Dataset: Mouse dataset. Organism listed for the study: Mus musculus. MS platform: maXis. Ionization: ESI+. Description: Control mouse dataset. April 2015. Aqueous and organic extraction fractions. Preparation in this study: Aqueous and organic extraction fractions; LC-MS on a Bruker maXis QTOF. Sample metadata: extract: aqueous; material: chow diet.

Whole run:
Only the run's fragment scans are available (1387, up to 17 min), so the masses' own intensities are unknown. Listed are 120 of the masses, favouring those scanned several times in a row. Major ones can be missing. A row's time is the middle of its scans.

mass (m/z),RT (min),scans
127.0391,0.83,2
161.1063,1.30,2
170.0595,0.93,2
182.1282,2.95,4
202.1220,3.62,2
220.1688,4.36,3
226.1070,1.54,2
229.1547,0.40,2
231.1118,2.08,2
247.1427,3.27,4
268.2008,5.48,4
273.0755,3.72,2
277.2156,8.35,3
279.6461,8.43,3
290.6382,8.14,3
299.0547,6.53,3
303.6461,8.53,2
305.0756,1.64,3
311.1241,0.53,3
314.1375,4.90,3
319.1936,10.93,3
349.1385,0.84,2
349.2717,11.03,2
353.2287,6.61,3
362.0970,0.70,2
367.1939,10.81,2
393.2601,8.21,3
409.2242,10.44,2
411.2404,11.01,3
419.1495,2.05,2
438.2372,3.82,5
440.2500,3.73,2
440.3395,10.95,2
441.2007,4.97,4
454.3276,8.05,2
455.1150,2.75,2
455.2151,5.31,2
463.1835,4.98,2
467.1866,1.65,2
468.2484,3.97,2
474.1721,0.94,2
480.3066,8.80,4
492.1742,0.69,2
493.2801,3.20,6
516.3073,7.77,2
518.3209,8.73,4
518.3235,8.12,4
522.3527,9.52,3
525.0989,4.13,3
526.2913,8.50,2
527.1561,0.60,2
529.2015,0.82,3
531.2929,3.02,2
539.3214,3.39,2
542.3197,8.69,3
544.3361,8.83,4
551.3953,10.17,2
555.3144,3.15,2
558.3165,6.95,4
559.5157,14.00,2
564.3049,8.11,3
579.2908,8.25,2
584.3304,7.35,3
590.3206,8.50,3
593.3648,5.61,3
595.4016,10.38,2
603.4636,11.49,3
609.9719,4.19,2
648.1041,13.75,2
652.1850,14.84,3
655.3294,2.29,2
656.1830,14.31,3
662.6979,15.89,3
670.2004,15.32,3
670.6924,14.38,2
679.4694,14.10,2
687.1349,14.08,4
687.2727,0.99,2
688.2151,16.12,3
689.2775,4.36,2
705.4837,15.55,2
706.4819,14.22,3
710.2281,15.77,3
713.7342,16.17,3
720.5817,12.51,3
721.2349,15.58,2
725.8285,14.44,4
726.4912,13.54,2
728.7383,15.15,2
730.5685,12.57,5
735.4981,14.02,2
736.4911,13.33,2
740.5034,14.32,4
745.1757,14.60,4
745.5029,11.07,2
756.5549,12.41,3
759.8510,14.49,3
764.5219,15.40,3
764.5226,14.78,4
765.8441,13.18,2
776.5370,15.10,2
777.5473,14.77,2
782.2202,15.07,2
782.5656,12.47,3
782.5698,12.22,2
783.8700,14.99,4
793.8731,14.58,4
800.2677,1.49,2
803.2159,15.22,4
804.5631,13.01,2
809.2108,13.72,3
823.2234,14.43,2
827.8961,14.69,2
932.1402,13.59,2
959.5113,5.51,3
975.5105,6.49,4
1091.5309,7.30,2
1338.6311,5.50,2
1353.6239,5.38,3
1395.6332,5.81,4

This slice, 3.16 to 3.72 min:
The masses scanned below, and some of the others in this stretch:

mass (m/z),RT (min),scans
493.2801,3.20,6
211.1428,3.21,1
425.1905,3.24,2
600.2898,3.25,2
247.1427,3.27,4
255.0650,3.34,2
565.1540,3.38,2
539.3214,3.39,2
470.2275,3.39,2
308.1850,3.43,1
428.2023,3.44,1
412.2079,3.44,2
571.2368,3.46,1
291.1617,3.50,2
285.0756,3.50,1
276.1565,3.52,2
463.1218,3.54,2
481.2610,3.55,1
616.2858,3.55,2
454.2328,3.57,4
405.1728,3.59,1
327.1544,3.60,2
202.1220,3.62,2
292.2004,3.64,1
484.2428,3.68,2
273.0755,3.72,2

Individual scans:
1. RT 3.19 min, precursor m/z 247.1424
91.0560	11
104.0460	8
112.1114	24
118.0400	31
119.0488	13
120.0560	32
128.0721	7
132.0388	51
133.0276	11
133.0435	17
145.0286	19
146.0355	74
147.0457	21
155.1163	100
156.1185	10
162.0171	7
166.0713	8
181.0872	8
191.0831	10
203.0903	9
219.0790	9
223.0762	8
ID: Fragments with one fitting formula: 112.1114 C7H14N+.

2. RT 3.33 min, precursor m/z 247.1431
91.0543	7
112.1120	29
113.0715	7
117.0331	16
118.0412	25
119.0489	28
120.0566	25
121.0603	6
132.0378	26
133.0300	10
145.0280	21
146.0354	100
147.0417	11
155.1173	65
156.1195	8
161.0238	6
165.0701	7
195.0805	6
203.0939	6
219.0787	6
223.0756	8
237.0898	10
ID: Tentative formulas, best first: C14H19N2O2+ 0.56. Under C14H19N2O2+: peaks explained: 165.0701 C13H9+, 155.1173 C8H15N2O+, 145.0280 C9H5O2+, 119.0489 C8H7O+, 117.0331 C8H5O+, 113.0715 C5H9N2O+, 112.1120 C7H14N+, 91.0543 C7H7+.

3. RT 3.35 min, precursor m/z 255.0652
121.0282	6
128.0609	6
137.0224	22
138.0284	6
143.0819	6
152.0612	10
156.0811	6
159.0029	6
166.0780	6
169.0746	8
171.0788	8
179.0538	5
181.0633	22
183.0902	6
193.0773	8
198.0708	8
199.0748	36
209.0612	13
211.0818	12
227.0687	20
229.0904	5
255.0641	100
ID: The ion is C15H11O4+.

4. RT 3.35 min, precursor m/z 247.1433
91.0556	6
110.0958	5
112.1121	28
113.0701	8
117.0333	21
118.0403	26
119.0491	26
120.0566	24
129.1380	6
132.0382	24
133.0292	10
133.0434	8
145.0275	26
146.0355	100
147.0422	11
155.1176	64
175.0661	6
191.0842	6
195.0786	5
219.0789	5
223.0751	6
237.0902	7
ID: Tentative formulas, best first: C14H19N2O2+ 0.77. Under C14H19N2O2+: fragment formulas: 155.1176 C8H15N2O+, 145.0275 C9H5O2+, 119.0491 C8H7O+, 117.0333 C8H5O+, 113.0701 C5H9N2O+, 112.1121 C7H14N+, 110.0958 C7H12N+.

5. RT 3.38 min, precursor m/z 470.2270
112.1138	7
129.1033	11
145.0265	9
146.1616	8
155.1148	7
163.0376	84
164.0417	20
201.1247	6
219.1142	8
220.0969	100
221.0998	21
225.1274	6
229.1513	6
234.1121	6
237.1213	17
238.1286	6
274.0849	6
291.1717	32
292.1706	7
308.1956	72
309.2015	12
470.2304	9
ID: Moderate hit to Di-caffeoyl-spermidine, O=C(C=Cc1ccc(O)c(O)c1)NCCCCNCCCNC(=O)C=Cc1ccc(O)c(O)c1; C25H31N3O6 as [M+H]+. The formula is firmer than the structure.
Peaks: 220.0969: C12H14NO3+; 234.1121: C13H16NO3+; 291.1717: C19H21N3+•; 308.1956: C16H26N3O3+ (C9H6O3 lost); 470.2304: C25H32N3O6+ precursor

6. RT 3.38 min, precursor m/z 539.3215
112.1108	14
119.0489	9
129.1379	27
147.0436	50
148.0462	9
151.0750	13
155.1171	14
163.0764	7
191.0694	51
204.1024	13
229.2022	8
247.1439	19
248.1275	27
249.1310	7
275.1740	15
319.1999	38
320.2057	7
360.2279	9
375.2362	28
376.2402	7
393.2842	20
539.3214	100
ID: C30H43N4O5+; most likely C30H42N4O5 as [M+H]+. No structure assigned. (p = 0.98).
Ranked candidates for C30H42N4O5 [M+H]+: COc1ccc(C=CC(=O)N2CCCCNCCCNC(c3ccc(O)cc3)CC(=O)NCCC2)cc1OC (in silico), p=0.13; none of these, p=0.87
Peaks: 119.0489: C8H7O+; 129.1379: C7H17N2+; 147.0436: C9H7O2+; 151.0750: C9H11O2+; 155.1171: C8H15N2O+; 191.0694: C11H11O3+; 204.1024: C12H14NO2+; 229.2022: C11H25N4O+; 247.1439: C14H19N2O2+; 248.1275: C14H18NO3+; 275.1740: C16H23N2O2+; 319.1999: C18H27N2O3+; 360.2279: C20H30N3O3+ (C10H13NO2 lost); 375.2362: C20H31N4O3+ (C10H12O2 lost); 393.2842: C21H37N4O3+ (C9H6O2 lost); 539.3214: C30H43N4O5+ precursor

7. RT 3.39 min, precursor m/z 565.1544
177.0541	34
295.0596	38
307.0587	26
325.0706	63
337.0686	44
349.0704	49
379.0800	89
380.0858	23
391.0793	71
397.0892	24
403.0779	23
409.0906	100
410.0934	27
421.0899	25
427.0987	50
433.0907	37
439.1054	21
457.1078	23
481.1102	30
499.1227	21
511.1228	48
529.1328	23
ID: The ion is C26H29O14+. (p = 1.00). Likely class: Flavonoids.
Peaks: 177.0541: C10H9O3+; 295.0596: C17H11O5+; 307.0587: C18H11O5+; 325.0706: C18H13O6+; 337.0686: C19H13O6+; 397.0892: C21H17O8+ (C5H12O6 lost); 403.0779: C23H15O7+; 421.0899: C23H17O8+; 427.0987: C22H19O9+ (C4H10O5 lost); 433.0907: C24H17O8+; 439.1054: C16H23O14+ (C10H6 lost); 481.1102: C25H21O10+; 499.1227: C25H23O11+; 511.1228: C26H23O11+ (3 H2O lost); 529.1328: C26H25O12+ (2 H2O lost)

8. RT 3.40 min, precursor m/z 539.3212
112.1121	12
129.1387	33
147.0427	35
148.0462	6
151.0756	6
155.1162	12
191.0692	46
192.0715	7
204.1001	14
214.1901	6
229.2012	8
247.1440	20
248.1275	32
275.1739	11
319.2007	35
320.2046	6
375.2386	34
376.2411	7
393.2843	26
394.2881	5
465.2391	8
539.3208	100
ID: C30H43N4O5+; most likely C30H42N4O5 as [M+H]+. No structure assigned. (p = 0.98).
Ranked candidates for C30H42N4O5 [M+H]+: COc1ccc(C=CC(=O)N2CCCCNCCCNC(c3ccc(O)cc3)CC(=O)NCCC2)cc1OC (in silico), p=0.13; none of these, p=0.87
Peaks: 112.1121: C7H14N+; 129.1387: C7H17N2+; 151.0756: C9H11O2+; 191.0692: C11H11O3+; 214.1901: C11H24N3O+; 229.2012: C11H25N4O+; 247.1440: C14H19N2O2+; 248.1275: C14H18NO3+; 275.1739: C16H23N2O2+; 319.2007: C18H27N2O3+; 375.2386: C20H31N4O3+ (C10H12O2 lost); 393.2843: C21H37N4O3+ (C9H6O2 lost); 465.2391: C27H33N2O5+ (C3H10N2 lost); 539.3208: C30H43N4O5+ precursor

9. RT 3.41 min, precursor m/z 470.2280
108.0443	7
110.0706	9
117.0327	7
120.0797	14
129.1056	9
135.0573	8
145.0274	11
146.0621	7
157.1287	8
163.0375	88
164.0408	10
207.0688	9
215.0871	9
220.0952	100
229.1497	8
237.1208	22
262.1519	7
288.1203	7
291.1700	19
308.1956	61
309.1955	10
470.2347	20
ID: [M+H]+ of C25H31N3O6: Di-caffeoyl-spermidine, O=C(C=Cc1ccc(O)c(O)c1)NCCCCNCCCNC(=O)C=Cc1ccc(O)c(O)c1, or an isomer much like it. (p = 0.90).
Ranked candidates for C25H31N3O6 [M+H]+: Di-caffeoyl-spermidine, O=C(C=Cc1ccc(O)c(O)c1)NCCCCNCCCNC(=O)C=Cc1ccc(O)c(O)c1, p=0.41; NCCCCN(CCCNC(=O)C=Cc1ccc(O)c(O)c1)C(=O)C=Cc1ccc(O)c(O)c1, p=0.15; NCCCN(CCCCNC(=O)C=Cc1ccc(O)c(O)c1)C(=O)C=Cc1ccc(O)c(O)c1, p=0.04; none of these, p=0.40
Peaks: 108.0443: C6H6NO+; 110.0706: C5H8N3+; 117.0327: C8H5O+; 120.0797: C8H10N+; 145.0274: C9H5O2+; 163.0375: C7H5N3O2+•; 220.0952: C12H14NO3+; 291.1700: C16H23N2O3+ (C9H9NO3 lost); 308.1956: C16H26N3O3+ (C9H6O3 lost); 309.1955: C20H25N2O+ (C5H7NO5 lost)

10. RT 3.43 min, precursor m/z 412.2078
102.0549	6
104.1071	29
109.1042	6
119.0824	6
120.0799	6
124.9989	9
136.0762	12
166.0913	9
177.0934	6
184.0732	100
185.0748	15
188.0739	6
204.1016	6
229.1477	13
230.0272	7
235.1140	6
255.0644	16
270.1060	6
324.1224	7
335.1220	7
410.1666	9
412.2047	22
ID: Tentative composition C17H35NO8P+. (p = 0.58).
Ranked candidates for C17H34NO8P [M+H]+: CCCCCC(=O)OC(COC(=O)CC)COP(=O)([O-])OCC[N+](C)(C)C, p=0.14; CCCCCC(=O)OCC(COP(=O)([O-])OCC[N+](C)(C)C)OC(=O)CC, p=0.06; none of these, p=0.80
Peaks: 102.0549: C4H8NO2+; 104.1071: C5H14NO+; 120.0799: C8H10N+; 124.9989: C2H6O4P+; 136.0762: C8H10NO+; 184.0732: C5H15NO4P+; 204.1016: C12H14NO2+; 412.2047: C17H35NO8P+ precursor

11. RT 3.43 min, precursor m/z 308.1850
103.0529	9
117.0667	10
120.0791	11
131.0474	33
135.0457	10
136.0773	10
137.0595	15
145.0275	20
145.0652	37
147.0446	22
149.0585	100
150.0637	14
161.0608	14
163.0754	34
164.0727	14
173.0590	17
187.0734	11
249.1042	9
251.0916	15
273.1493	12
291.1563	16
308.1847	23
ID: The ion is C17H26NO4+. (p = 0.93).
Peaks: 137.0595: C8H9O2+ (C9H17NO2 lost); 145.0275: C9H5O2+; 145.0652: C10H9O+ (C7H17NO3 lost); 147.0446: C9H7O2+ (C8H19NO2 lost); 149.0585: C9H9O2+ (C8H17NO2 lost); 163.0754: C10H11O2+ (C7H15NO2 lost); 273.1493: C17H21O3+ (H2O + NH3 lost)

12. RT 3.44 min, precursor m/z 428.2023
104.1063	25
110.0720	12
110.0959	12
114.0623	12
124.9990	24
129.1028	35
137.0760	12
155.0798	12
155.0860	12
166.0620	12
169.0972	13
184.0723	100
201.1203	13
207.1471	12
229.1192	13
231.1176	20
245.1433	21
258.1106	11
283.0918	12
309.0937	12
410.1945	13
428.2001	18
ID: Tentative composition C17H35NO9P+. (p = 0.58).
Peaks: 104.1063: C5H14NO+; 110.0959: C7H12N+; 124.9990: C2H6O4P+; 155.0860: C12H11+; 166.0620: C5H13NO3P+; 184.0723: C5H15NO4P+; 229.1192: C8H22O5P+ (C9H13NO4 lost); 258.1106: C8H21NO6P+ (C9H14O3 lost); 283.0918: C10H20O7P+ (C7H15NO2 lost); 410.1945: C17H33NO8P+ (H2O lost); 428.2001: C17H35NO9P+ precursor

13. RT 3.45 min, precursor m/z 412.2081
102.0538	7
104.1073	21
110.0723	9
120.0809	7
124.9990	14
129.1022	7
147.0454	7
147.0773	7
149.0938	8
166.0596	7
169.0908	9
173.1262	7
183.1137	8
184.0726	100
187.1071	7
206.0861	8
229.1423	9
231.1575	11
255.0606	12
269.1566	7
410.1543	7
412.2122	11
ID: Tentative composition C17H35NO8P+. (p = 0.56).
Peaks: 102.0538: C4H8NO2+; 104.1073: C5H14NO+; 120.0809: C8H10N+; 124.9990: C2H6O4P+; 183.1137: C7H20O3P+; 184.0726: C5H15NO4P+; 229.1423: C12H21O4+ (C5H14NO4P lost); 231.1575: C12H23O4+ (C5H12NO4P lost); 255.0606: C8H16O7P+ (C9H19NO lost); 412.2122: C17H35NO8P+ precursor

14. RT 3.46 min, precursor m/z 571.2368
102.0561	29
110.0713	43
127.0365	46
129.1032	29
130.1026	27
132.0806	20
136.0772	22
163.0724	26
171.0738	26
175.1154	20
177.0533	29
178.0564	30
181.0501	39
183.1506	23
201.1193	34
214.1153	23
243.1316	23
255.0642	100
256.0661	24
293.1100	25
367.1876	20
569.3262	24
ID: Fragments with one fitting formula: 132.0806 C9H10N+.

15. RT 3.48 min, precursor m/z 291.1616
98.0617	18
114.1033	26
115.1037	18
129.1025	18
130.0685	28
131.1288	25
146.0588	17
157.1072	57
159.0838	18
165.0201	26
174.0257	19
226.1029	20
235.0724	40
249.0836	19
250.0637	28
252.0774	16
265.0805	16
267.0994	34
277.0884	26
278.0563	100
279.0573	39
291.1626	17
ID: No confident match or formula.

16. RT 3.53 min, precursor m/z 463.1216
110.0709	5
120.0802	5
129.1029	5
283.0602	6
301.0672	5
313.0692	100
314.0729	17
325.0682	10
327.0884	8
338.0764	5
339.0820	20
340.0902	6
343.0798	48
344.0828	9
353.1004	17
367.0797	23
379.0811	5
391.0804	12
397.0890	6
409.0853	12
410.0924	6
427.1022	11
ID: The ion is C22H23O11+. (p = 1.00). Likely class: Flavonoids.
Peaks: 283.0602: C16H11O5+ (C6H12O6 lost); 313.0692: C17H13O6+ (C5H10O5 lost); 325.0682: C18H13O6+ (C4H10O5 lost); 343.0798: C18H15O7+ (C4H8O4 lost); 353.1004: C20H17O6+ (C2H6O5 lost); 367.0797: C20H15O7+; 379.0811: C21H15O7+; 391.0804: C22H15O7+; 397.0890: C21H17O8+; 427.1022: C22H19O9+ (2 H2O lost)

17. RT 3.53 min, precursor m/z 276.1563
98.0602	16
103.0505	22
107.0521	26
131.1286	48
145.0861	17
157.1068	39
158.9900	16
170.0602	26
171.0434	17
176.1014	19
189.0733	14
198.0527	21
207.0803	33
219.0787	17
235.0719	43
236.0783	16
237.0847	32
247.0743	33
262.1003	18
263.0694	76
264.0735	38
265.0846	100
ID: Fragments with one fitting formula: 145.0861 C7H13O3+, 131.1286 C5H15N4+, 98.0602 C5H8NO+.

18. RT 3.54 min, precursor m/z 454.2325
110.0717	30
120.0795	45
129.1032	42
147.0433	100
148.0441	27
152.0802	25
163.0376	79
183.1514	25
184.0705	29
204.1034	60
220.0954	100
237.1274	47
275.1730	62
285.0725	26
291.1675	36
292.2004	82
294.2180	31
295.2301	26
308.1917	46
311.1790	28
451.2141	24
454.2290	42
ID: C25H32N3O5+; most likely C25H31N3O5 as [M+H]+. No structure assigned. (p = 0.96).
Peaks: 110.0717: C5H8N3+; 120.0795: C8H10N+; 147.0433: C9H7O2+; 184.0705: C7H10N3O3+; 220.0954: C12H14NO3+; 237.1274: C17H17O+; 275.1730: C16H23N2O2+ (C9H9NO3 lost); 285.0725: C14H11N3O4+•; 292.2004: C16H26N3O2+ (C9H6O3 lost); 295.2301: C21H29N+•; 311.1790: C24H23+; 454.2290: C25H32N3O5+ precursor

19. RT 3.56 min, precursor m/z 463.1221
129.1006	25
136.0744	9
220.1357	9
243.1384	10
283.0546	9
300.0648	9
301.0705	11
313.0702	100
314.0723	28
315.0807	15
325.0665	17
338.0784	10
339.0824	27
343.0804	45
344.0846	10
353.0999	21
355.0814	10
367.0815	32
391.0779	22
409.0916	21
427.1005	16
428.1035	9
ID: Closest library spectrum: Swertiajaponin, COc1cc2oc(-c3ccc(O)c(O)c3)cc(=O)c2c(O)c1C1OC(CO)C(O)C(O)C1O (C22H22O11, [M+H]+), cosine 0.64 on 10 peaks; too weak to name it. Neutral losses: 2 H2O to 427.1005, 3 H2O to 409.0916, C6H10O5 to 301.0705.

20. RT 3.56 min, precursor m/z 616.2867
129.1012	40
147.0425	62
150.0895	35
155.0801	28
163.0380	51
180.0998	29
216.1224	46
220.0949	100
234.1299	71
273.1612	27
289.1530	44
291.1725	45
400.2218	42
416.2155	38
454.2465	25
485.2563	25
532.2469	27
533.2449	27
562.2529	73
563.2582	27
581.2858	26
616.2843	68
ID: C31H42N3O10+; most likely C31H41N3O10 as [M+H]+. No structure assigned. This scan alone may not settle the call. (p = 0.81).
Ranked candidates for C31H41N3O10 [M+H]+: O=C(C=Cc1ccc(O)cc1)NCCCN(CCCCNCC(=O)C(O)C(O)C(O)CO)C(=O)C=Cc1ccc(O)c(O)c1 (in silico), p=0.10; none of these, p=0.90
Peaks: 129.1012: C6H13N2O+; 147.0425: C7H5N3O+•; 163.0380: C9H7O3+; 216.1224: C10H18NO4+; 220.0949: C12H14NO3+; 289.1530: C16H21N2O3+; 291.1725: C21H23O+; 400.2218: C22H30N3O4+; 416.2155: C22H30N3O5+; 454.2465: C29H32N3O2+; 533.2449: C27H37N2O9+ (C4H5NO lost); 562.2529: C31H36N3O7+ (3 H2O lost); 616.2843: C31H42N3O10+ precursor

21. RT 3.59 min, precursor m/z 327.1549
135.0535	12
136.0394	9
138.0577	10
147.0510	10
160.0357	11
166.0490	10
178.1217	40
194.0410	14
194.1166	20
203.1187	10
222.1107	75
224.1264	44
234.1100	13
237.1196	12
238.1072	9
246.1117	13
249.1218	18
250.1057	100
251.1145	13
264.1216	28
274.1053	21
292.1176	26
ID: C15H23N2O6+; most likely C15H22N2O6 as [M+H]+. No structure assigned. (p = 0.74).
Peaks: 136.0394: C7H6NO2+ (C8H17NO4 lost); 166.0490: C8H8NO3+ (C7H15NO3 lost); 178.1217: C11H16NO+ (C4H7NO5 lost); 194.1166: C11H16NO2+ (C4H7NO4 lost); 222.1107: C12H16NO3+ (C3H7NO3 lost); 224.1264: C12H18NO3+ (C3H5NO3 lost); 238.1072: C12H16NO4+ (C3H7NO2 lost); 246.1117: C14H16NO3+; 249.1218: C13H17N2O3+ (C2H6O3 lost); 250.1057: C13H16NO4+ (C2H7NO2 lost); 251.1145: C13H17NO4+•; 264.1216: C14H18NO4+ (CH5NO2 lost); 274.1053: C15H16NO4+ (2 H2O + NH3 lost); 292.1176: C15H18NO5+ (H2O + NH3 lost)

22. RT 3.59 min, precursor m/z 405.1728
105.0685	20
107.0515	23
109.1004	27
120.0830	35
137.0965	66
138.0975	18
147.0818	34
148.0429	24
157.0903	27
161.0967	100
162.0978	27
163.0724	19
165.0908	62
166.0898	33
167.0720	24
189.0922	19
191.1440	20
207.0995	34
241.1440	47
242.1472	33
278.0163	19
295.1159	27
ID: Tentative formulas, best first: C20H26FN4O2S+ 0.77. Top candidate: [M+H]+ of C20H25FN4O2S. Under C20H26FN4O2S+: fragments: 191.1440 C10H20FO2+, 167.0720 C7H8FN4+, 166.0898 C6H16NO2S+, 165.0908 C10H13O2+, 148.0429 C5H10NO2S+, 147.0818 C7H12FO2+, 120.0830 C5H14NS+, 109.1004 C8H13+, 107.0515 C4H11OS+.

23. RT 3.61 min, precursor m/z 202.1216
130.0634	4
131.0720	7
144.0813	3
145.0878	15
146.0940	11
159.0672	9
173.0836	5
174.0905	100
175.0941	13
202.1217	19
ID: C13H16NO+; most likely C13H15NO as [M+H]+. No structure assigned. (p = 0.92).
Ranked candidates for C13H15NO [M+H]+: 6-ethoxy-2,4-dimethylquinoline, CCOc1ccc2nc(C)cc(C)c2c1, p=0.53; none of these, p=0.47
Peaks: 145.0878: C10H11N+•; 174.0905: C11H12NO+ (C2H4 lost); 202.1217: C13H16NO+ precursor

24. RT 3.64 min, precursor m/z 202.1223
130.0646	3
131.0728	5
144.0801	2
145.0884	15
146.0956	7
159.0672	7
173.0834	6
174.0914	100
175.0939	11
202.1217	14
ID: C13H16NO+; most likely C13H15NO as [M+H]+. No structure assigned. (p = 0.92). Likely class: Quinolines and derivatives.
Ranked candidates for C13H15NO [M+H]+: 6-ethoxy-2,4-dimethylquinoline, CCOc1ccc2nc(C)cc(C)c2c1, p=0.53; none of these, p=0.47
Peaks: 145.0884: C10H11N+•; 146.0956: C10H12N+ (C3H4O lost); 174.0914: C11H12NO+ (C2H4 lost); 202.1217: C13H16NO+ precursor

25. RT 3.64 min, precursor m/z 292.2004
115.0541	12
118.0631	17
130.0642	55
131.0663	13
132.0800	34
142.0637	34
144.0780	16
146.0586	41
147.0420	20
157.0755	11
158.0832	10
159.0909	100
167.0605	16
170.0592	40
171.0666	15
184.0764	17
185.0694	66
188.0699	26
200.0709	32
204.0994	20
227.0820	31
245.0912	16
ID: Tentative composition C16H26N3O2+. The call may need more than this one scan.

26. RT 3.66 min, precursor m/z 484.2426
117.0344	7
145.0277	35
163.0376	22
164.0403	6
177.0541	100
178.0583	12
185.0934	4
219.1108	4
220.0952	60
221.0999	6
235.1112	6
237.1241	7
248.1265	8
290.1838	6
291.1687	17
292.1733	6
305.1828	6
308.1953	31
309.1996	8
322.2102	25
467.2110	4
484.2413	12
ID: Formula C26H33N3O6, ion [M+H]+. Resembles Caffeoyl,feruloyl-spermidine (COc1cc(C=CC(=O)NCCCCNCCCNC(=O)C=Cc2ccc(O)c(O)c2)ccc1O) but not peak for peak; possibly an isomer.
Peaks: 177.0541: C10H9O3+; 220.0952: C12H14NO3+; 248.1265: C14H18NO3+; 291.1687: C16H23N2O3+ (C10H11NO3 lost); 308.1953: C16H26N3O3+ (C10H8O3 lost); 322.2102: C17H28N3O3+ (C9H6O3 lost); 484.2413: C26H34N3O6+ precursor

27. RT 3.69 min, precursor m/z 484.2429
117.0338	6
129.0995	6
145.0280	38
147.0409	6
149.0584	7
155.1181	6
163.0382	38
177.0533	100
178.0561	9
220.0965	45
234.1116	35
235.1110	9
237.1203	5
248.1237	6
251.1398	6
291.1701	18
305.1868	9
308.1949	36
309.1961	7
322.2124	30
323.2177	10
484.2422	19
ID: [M+H]+ of C26H33N3O6. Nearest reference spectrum Caffeoyl,feruloyl-spermidine, COc1cc(C=CC(=O)NCCCCNCCCNC(=O)C=Cc2ccc(O)c(O)c2)ccc1O; the fit is partial, so an isomer is as likely.
Peaks: 163.0382: C9H7O3+; 177.0533: C10H9O3+; 220.0965: C12H14NO3+; 248.1237: C9H18N3O5+; 291.1701: C16H23N2O3+ (C10H11NO3 lost); 308.1949: C16H26N3O3+ (C10H8O3 lost); 322.2124: C17H28N3O3+ (C9H6O3 lost); 484.2422: C26H34N3O6+ precursor

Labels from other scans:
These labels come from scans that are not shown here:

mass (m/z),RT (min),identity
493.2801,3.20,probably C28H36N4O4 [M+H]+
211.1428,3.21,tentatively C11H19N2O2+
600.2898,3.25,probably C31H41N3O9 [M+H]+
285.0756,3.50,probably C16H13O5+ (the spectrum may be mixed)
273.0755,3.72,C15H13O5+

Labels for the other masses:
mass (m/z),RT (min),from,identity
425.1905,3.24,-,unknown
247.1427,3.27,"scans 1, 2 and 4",unknown
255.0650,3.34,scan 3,probably C15H11O4+
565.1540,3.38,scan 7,C26H29O14+
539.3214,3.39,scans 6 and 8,probably C30H42N4O5 [M+H]+
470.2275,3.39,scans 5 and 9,"Di-caffeoyl-spermidine or an isomer, C25H31N3O6 [M+H]+"
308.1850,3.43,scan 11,C17H26NO4+
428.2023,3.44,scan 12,tentatively C17H35NO9P+
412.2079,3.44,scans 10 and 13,tentatively C17H35NO8P+
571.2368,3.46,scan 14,unknown
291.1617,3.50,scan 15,unknown
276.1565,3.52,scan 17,unknown
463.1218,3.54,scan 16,C22H23O11+
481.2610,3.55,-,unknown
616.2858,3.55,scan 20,probably C31H41N3O10 [M+H]+
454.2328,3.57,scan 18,probably C25H31N3O5 [M+H]+
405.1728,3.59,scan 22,unknown
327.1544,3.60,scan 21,probably C15H22N2O6 [M+H]+
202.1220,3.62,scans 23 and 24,probably C13H15NO [M+H]+
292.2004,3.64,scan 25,tentatively C16H26N3O2+
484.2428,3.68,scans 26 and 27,"tentatively Caffeoyl,feruloyl-spermidine or an isomer, C26H33N3O6 [M+H]+"